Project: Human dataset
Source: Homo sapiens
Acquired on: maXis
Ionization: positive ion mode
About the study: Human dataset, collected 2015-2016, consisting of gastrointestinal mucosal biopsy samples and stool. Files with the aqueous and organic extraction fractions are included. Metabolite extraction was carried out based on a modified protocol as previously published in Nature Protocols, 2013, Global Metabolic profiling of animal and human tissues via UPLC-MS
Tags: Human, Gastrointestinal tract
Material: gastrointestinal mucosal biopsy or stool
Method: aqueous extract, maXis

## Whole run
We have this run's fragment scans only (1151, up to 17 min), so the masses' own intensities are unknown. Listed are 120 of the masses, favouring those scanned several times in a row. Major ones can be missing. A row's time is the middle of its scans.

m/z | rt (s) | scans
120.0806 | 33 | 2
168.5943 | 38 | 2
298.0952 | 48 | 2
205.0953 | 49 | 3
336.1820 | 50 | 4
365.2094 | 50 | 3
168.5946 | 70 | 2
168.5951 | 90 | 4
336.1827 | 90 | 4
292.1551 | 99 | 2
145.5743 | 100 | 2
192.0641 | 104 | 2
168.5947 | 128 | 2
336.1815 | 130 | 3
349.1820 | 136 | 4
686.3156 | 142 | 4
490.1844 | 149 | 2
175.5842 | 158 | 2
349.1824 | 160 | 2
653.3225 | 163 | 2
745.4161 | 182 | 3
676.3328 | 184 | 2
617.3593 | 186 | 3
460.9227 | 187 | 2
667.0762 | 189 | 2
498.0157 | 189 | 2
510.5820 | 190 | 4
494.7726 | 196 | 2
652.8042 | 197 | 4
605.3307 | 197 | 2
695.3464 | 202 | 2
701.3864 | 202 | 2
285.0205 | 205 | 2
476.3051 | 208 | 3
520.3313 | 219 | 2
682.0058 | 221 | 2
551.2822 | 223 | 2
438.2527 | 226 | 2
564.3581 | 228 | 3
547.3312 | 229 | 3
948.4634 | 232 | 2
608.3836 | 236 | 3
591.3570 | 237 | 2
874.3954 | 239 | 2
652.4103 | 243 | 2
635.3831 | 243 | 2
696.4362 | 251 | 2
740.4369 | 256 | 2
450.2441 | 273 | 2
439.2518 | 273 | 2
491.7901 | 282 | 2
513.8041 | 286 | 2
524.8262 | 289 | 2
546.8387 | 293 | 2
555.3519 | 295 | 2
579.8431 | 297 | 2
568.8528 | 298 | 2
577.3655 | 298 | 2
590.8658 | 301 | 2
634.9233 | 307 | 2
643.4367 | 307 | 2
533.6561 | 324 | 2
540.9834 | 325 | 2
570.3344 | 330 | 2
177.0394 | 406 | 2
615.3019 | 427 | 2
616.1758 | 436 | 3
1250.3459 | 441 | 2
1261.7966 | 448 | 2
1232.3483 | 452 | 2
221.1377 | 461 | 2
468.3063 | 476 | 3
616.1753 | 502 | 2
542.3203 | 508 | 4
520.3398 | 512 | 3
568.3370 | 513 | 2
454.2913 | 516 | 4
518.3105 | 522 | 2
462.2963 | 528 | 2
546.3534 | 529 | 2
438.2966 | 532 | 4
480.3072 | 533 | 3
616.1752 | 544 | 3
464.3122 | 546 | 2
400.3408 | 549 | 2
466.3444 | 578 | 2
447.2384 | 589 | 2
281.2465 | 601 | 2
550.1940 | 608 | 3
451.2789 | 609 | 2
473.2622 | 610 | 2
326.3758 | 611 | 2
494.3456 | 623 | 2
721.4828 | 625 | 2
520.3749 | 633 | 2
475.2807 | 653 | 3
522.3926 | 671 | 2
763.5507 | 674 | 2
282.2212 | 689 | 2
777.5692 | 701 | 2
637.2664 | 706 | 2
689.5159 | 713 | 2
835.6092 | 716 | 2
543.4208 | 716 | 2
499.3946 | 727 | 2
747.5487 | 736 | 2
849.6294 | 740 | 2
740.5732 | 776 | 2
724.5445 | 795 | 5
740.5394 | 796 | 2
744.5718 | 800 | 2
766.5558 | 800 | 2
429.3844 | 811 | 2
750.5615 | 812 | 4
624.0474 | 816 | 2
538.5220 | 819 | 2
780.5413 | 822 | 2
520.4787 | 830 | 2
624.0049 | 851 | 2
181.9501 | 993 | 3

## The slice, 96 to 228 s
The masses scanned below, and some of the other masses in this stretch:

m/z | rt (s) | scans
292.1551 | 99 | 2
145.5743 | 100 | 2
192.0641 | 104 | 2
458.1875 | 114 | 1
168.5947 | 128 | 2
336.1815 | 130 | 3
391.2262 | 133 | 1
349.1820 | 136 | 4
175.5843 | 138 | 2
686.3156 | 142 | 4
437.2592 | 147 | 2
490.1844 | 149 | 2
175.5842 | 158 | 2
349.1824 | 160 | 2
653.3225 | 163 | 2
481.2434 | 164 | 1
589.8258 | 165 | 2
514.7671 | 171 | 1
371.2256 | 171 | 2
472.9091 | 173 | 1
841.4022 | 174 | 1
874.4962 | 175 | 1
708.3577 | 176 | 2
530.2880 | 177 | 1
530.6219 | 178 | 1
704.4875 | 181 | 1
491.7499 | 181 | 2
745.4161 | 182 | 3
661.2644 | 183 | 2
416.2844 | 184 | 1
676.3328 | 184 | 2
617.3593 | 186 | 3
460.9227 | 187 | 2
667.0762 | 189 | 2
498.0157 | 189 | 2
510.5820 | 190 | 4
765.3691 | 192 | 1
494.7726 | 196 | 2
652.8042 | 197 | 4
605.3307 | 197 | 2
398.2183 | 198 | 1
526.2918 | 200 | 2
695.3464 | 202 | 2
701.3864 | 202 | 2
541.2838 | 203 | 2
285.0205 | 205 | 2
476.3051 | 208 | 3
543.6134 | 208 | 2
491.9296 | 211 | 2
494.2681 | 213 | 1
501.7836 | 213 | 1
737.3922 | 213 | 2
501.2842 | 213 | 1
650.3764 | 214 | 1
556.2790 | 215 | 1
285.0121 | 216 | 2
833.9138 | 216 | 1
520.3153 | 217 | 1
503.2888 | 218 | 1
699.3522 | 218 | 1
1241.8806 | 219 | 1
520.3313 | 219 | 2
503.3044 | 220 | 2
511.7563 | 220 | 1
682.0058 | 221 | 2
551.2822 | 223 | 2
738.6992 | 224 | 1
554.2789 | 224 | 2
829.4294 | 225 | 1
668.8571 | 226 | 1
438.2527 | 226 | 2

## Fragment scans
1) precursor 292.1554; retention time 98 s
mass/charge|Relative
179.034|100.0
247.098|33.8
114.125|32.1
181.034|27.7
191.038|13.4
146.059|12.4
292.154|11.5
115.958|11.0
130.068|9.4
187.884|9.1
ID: Ion C16H23ClN3+, likely [M+H]+ of C16H22ClN3; structure open. Much of the strong signal is not assigned to this ion.

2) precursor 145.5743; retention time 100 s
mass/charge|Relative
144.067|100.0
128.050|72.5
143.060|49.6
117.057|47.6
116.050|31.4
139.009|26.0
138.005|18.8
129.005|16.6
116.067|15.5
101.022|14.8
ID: No confident formula. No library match.

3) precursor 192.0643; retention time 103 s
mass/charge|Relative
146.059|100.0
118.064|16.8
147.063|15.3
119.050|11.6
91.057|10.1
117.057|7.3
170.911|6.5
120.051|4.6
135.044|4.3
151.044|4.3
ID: Likely 5-hydroxyindole-3-acetic acid, O=C(O)Cc1c[nH]c2ccc(O)cc12 or a close isomer (C10H9NO3, [M+H]+). Estimated probability 0.78. Class: Indoles and derivatives.
Peaks: 118.064 C8H8N+ loss of C2H2O3 | 119.050 C8H7O+ loss of C2H3NO2 | 135.044 C8H7O2+ loss of C2H3NO | 146.059 C9H8NO+ loss of CH2O2
Chance of each structure for C10H9NO3 [M+H]+: 5-hydroxyindole-3-acetic acid, O=C(O)Cc1c[nH]c2ccc(O)cc12, p=48% | something else, p=52%

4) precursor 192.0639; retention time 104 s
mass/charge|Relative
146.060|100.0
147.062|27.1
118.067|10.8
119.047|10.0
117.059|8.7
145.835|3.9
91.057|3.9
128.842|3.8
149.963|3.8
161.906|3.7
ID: The ion is C10H10NO3+. This scan alone may not settle the call. Estimated probability 0.96.
Peaks: 146.060 C9H8NO+ loss of CH2O2

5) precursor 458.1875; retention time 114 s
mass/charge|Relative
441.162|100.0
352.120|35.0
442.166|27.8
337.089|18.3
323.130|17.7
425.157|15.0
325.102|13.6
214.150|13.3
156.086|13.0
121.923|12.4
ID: Precursor loses NH3 to 441.162. Formula candidates: C21H29N3NaO7+, score 0.21. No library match.

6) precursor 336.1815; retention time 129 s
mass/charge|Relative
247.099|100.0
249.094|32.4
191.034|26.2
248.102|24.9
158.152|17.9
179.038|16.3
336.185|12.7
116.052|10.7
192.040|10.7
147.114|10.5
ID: [M+H]+ of C18H26ClN3O; best candidate, uncertain: Hydroxychloroquine, CCN(CCO)CCCC(C)Nc1ccnc2cc(Cl)ccc12. Estimated probability 0.58. Class: Quinolines and derivatives.
Peaks: 158.152 C9H20NO+ | 179.038 C9H8ClN2+ | 247.099 C14H16ClN2+ loss of C4H11NO | 336.185 C18H27ClN3O+ (precursor)
Chance of each structure for C18H26ClN3O [M+H]+: Hydroxychloroquine, CCN(CCO)CCCC(C)Nc1ccnc2cc(Cl)ccc12, p=58% | CC[N+]([O-])(CC)CCCC(C)Nc1ccnc2cc(Cl)ccc12, p=4% | something else, p=38%

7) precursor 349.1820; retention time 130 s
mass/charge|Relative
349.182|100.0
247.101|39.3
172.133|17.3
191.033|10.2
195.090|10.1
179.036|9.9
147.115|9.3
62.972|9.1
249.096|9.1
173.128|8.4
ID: No confident formula. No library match.

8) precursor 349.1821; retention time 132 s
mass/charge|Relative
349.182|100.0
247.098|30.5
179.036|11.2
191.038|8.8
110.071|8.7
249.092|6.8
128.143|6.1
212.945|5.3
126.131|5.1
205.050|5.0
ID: Ion formula probably C14H30NaO8+. This ion alone may not settle the call.

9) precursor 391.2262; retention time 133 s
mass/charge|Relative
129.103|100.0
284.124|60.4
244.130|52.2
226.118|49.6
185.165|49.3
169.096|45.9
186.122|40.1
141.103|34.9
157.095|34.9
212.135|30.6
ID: Fragments with one fitting formula: 129.103 C6H13N2O+. No confident formula. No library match.

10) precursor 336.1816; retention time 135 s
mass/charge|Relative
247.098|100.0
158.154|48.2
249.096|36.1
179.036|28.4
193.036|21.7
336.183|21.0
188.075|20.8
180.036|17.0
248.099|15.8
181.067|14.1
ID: [M+H]+ of C18H26ClN3O; best candidate, uncertain: Hydroxychloroquine, CCN(CCO)CCCC(C)Nc1ccnc2cc(Cl)ccc12.

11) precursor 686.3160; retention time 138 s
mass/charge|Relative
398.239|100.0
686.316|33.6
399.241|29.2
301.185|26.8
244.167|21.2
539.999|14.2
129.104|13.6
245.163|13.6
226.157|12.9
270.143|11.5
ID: Ion C29H48N7O10S+, likely [M+H]+ of C29H47N7O10S; structure open. This scan alone may not settle the call. Estimated probability 0.87.
Peaks: 226.157 C16H20N+ | 245.163 C15H21N2O+ | 686.316 C29H48N7O10S+ (precursor)
Chance of each structure for C29H47N7O10S [M+H]+: CSCCC(NC(C)=O)C(=O)NC(CC(=O)O)C(=O)N1CCCC1C(=O)NCC(=O)N1CCCC1C(=O)NC(CCCCN)C(=O)O (in silico), p=17% | something else, p=83%

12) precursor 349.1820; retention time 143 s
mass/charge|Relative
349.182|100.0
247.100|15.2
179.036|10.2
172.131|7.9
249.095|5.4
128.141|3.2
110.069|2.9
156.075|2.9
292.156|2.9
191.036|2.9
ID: Ion formula probably C14H30NaO8+. This ion alone may not settle the call.

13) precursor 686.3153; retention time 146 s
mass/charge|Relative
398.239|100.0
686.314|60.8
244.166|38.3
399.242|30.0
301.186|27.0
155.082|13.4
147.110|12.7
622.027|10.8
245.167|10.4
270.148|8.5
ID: Ion C29H48N7O10S+, likely [M+H]+ of C29H47N7O10S; structure open. Estimated probability 0.89. Class: Polypeptides.
Peaks: 155.082 C7H11N2O2+ | 244.166 C11H22N3O3+ | 301.186 C13H25N4O4+ | 686.314 C29H48N7O10S+ (precursor)
Chance of each structure for C29H47N7O10S [M+H]+: CSCCC(NC(C)=O)C(=O)NC(CC(=O)O)C(=O)N1CCCC1C(=O)NCC(=O)N1CCCC1C(=O)NC(CCCCN)C(=O)O (in silico), p=21% | something else, p=79%

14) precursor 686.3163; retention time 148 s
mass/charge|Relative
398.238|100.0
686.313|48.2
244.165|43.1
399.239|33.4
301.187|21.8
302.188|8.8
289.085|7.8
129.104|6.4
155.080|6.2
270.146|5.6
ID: Ion C29H48N7O10S+, likely [M+H]+ of C29H47N7O10S; structure open. Estimated probability 0.91.
Peaks: 244.165 C11H22N3O3+ | 301.187 C13H25N4O4+ | 686.313 C29H48N7O10S+ (precursor)
Chance of each structure for C29H47N7O10S [M+H]+: CSCCC(NC(C)=O)C(=O)NC(CC(=O)O)C(=O)N1CCCC1C(=O)NCC(=O)N1CCCC1C(=O)NC(CCCCN)C(=O)O (in silico), p=21% | something else, p=79%

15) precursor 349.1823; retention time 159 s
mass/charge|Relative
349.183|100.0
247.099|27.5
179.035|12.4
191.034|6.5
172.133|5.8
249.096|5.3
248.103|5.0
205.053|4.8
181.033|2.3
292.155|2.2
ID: Ion formula probably C14H30NaO8+. This ion alone may not settle the call.

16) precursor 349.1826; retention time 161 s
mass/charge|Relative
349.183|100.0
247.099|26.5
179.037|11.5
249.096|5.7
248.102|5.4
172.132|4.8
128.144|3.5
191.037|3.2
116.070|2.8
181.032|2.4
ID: Ion formula probably C14H30NaO8+. This ion alone may not settle the call.

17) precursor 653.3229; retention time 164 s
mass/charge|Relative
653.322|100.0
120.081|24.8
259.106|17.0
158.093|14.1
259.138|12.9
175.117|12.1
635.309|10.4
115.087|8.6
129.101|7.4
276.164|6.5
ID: Ion C37H44F3N2O5+; neutral C37H43F3N2O5, RDBE 16; structure open.
Peaks: 115.087 C5H11N2O+ | 129.101 C6H13N2O+ | 635.309 C37H42F3N2O4+ loss of H2O | 653.322 C37H44F3N2O5+ (precursor)

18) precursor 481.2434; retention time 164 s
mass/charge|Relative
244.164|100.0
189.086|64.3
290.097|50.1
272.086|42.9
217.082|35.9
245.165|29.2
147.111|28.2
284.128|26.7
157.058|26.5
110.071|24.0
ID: Fragments with one fitting formula: 147.111 C6H15N2O2+. No confident formula. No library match.

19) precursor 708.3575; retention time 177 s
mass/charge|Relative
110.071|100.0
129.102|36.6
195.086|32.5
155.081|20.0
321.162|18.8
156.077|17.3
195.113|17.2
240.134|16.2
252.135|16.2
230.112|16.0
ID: No confident formula. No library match.

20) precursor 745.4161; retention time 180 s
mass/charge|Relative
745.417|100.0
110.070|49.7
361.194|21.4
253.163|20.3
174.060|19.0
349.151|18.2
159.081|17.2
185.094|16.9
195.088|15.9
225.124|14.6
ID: No confident formula. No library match.

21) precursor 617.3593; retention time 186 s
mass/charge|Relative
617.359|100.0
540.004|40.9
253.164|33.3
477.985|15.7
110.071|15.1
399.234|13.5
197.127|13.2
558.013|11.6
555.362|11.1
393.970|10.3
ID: Ion C26H49N8O9+, likely [M+H]+ of C26H48N8O9; structure open. This scan alone may not settle the call. Estimated probability 0.73.
Peaks: 110.071 C5H8N3+ | 197.127 C10H17N2O2+ | 555.362 C25H47N8O6+ loss of CH2O3 | 617.359 C26H49N8O9+ (precursor)

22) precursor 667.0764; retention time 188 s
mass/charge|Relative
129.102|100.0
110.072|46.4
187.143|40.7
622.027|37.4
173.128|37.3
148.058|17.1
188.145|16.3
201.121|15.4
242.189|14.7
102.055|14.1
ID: Fragments with one fitting formula: 102.055 C4H8NO2+. No confident formula. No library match.

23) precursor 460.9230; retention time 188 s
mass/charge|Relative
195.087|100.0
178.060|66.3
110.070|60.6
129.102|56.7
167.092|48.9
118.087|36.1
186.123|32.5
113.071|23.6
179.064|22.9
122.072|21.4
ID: Fragments with one fitting formula: 118.087 C5H12NO2+, 113.071 C5H9N2O+. No confident formula. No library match.

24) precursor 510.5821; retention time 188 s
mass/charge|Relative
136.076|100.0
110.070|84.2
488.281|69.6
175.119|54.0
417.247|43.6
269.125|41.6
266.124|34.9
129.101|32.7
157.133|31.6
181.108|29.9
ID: No confident formula. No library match.

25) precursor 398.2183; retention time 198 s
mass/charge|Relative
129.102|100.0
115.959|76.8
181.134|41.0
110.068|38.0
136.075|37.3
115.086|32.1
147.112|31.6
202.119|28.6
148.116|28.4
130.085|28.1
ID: Fragments with one fitting formula: 147.112 C6H15N2O2+, 115.086 C5H11N2O+. No confident formula. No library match.

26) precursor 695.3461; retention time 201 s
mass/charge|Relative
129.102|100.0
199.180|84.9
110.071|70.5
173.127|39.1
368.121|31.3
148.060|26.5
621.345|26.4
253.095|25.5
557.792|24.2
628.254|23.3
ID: Precursor loses C2H2O3 to 621.345. No confident formula. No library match.

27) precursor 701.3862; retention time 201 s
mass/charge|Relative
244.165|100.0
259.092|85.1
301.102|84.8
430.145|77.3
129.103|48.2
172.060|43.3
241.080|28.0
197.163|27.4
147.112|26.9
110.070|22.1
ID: Fragments with one fitting formula: 129.103 C6H13N2O+. Formula candidates: C41H51F2N4O4+, score 0.38. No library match.

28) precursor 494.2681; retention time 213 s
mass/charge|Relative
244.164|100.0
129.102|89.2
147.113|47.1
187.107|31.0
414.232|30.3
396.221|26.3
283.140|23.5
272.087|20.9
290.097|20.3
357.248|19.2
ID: Formula candidates: C21H40N3O10+, score 0.08. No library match.

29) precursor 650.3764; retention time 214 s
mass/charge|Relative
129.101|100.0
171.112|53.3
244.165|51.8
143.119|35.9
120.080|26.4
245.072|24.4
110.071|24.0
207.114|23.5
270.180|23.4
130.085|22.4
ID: Fragments with one fitting formula: 143.119 C7H15N2O+, 120.080 C8H10N+. No confident formula. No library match.

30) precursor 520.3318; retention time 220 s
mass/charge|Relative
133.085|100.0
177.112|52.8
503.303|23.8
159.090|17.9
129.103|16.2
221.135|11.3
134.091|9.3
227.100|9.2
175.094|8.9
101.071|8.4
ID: The ion is C22H50NO12+. This ion alone may not settle the call. Estimated probability 0.91.
Peaks: 133.085 C6H13O3+ | 177.112 C8H17O4+ | 503.303 C22H47O12+ loss of NH3

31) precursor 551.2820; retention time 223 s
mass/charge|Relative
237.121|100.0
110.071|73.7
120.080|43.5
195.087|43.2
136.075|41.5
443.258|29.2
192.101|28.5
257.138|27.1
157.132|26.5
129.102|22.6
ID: Ion formula probably C25H39N6O8+. The call may need more than this one scan. Estimated probability 0.69.
Peaks: 110.071 C5H8N3+ | 120.080 C8H10N+ | 129.102 C6H13N2O+ | 136.075 C8H10NO+ | 157.132 C8H17N2O+ | 192.101 C11H14NO2+ | 443.258 C19H35N6O6+
Chance of each structure for C25H38N6O8 [M+H]+: CC(C)CC(N)C(=O)NC(CCC(N)=O)C(=O)NCC(=O)NC(Cc1ccccc1)C(=O)NC(CO)C(=O)O (in silico), p=13% | something else, p=87%

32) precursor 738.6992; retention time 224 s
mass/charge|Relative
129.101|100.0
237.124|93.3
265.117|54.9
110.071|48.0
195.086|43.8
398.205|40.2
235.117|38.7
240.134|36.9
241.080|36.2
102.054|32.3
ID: Fragments with one fitting formula: 102.054 C4H8NO2+. No confident formula. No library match.

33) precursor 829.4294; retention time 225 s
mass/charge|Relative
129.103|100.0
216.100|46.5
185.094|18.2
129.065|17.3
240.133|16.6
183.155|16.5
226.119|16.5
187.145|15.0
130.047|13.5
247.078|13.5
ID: Fragments with one fitting formula: 129.103 C6H13N2O+. No confident formula. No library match.

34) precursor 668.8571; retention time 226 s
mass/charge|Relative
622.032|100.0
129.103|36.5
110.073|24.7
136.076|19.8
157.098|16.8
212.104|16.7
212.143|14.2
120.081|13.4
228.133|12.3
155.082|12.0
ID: Fragments with one fitting formula: 129.103 C6H13N2O+, 120.081 C8H10N+. No confident formula. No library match.

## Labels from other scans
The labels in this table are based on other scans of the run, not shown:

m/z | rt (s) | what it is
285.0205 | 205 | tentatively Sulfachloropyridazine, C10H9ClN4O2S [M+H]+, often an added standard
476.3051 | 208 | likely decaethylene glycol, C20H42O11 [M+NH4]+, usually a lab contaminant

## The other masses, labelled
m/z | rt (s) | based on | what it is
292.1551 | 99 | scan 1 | probably C16H22ClN3 [M+H]+ (the spectrum may be mixed)
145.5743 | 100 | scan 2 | unknown
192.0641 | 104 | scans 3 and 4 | likely 5-hydroxyindole-3-acetic acid or an isomer, C10H9NO3 [M+H]+
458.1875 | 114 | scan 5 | unknown
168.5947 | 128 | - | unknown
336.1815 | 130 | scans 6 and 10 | tentatively Hydroxychloroquine, C18H26ClN3O [M+H]+
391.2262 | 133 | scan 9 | unknown
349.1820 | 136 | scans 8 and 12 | tentatively C14H30NaO8+
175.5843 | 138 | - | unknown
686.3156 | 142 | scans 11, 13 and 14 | probably C29H47N7O10S [M+H]+
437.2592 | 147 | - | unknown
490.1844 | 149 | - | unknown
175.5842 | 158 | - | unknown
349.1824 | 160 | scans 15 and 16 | tentatively C14H30NaO8+
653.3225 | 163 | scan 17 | C37H44F3N2O5+
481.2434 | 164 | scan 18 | unknown
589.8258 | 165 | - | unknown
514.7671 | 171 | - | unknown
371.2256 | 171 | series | likely a PEG-type polymer or detergent, in a series 44.026 Da apart in neutral mass
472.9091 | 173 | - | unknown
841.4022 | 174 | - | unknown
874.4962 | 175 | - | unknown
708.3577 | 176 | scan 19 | unknown
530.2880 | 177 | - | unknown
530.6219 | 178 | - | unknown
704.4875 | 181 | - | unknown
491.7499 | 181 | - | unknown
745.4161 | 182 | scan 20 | unknown
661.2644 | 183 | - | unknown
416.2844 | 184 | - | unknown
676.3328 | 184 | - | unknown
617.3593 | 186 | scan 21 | probably C26H48N8O9 [M+H]+
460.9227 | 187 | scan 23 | unknown
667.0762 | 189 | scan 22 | unknown
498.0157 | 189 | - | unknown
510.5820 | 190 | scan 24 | unknown
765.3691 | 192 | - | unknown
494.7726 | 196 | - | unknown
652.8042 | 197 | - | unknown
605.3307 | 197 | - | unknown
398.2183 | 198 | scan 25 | unknown
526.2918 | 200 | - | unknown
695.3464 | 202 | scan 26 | unknown
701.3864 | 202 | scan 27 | unknown
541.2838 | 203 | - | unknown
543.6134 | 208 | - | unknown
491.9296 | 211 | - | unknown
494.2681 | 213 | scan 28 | unknown
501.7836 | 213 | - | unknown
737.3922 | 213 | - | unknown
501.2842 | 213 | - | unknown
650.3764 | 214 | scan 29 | unknown
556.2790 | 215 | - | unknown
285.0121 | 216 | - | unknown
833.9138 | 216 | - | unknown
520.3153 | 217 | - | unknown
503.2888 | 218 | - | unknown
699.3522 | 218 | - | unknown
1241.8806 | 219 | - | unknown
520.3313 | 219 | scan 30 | probably C22H50NO12+, in a PEG-type series, so probably a contaminant
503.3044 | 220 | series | likely a PEG-type polymer or detergent, in a series 44.026 Da apart in neutral mass
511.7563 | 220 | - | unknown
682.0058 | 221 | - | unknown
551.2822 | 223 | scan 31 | tentatively C25H39N6O8+
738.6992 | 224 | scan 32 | unknown
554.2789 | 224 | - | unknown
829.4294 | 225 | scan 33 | unknown
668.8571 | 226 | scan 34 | unknown
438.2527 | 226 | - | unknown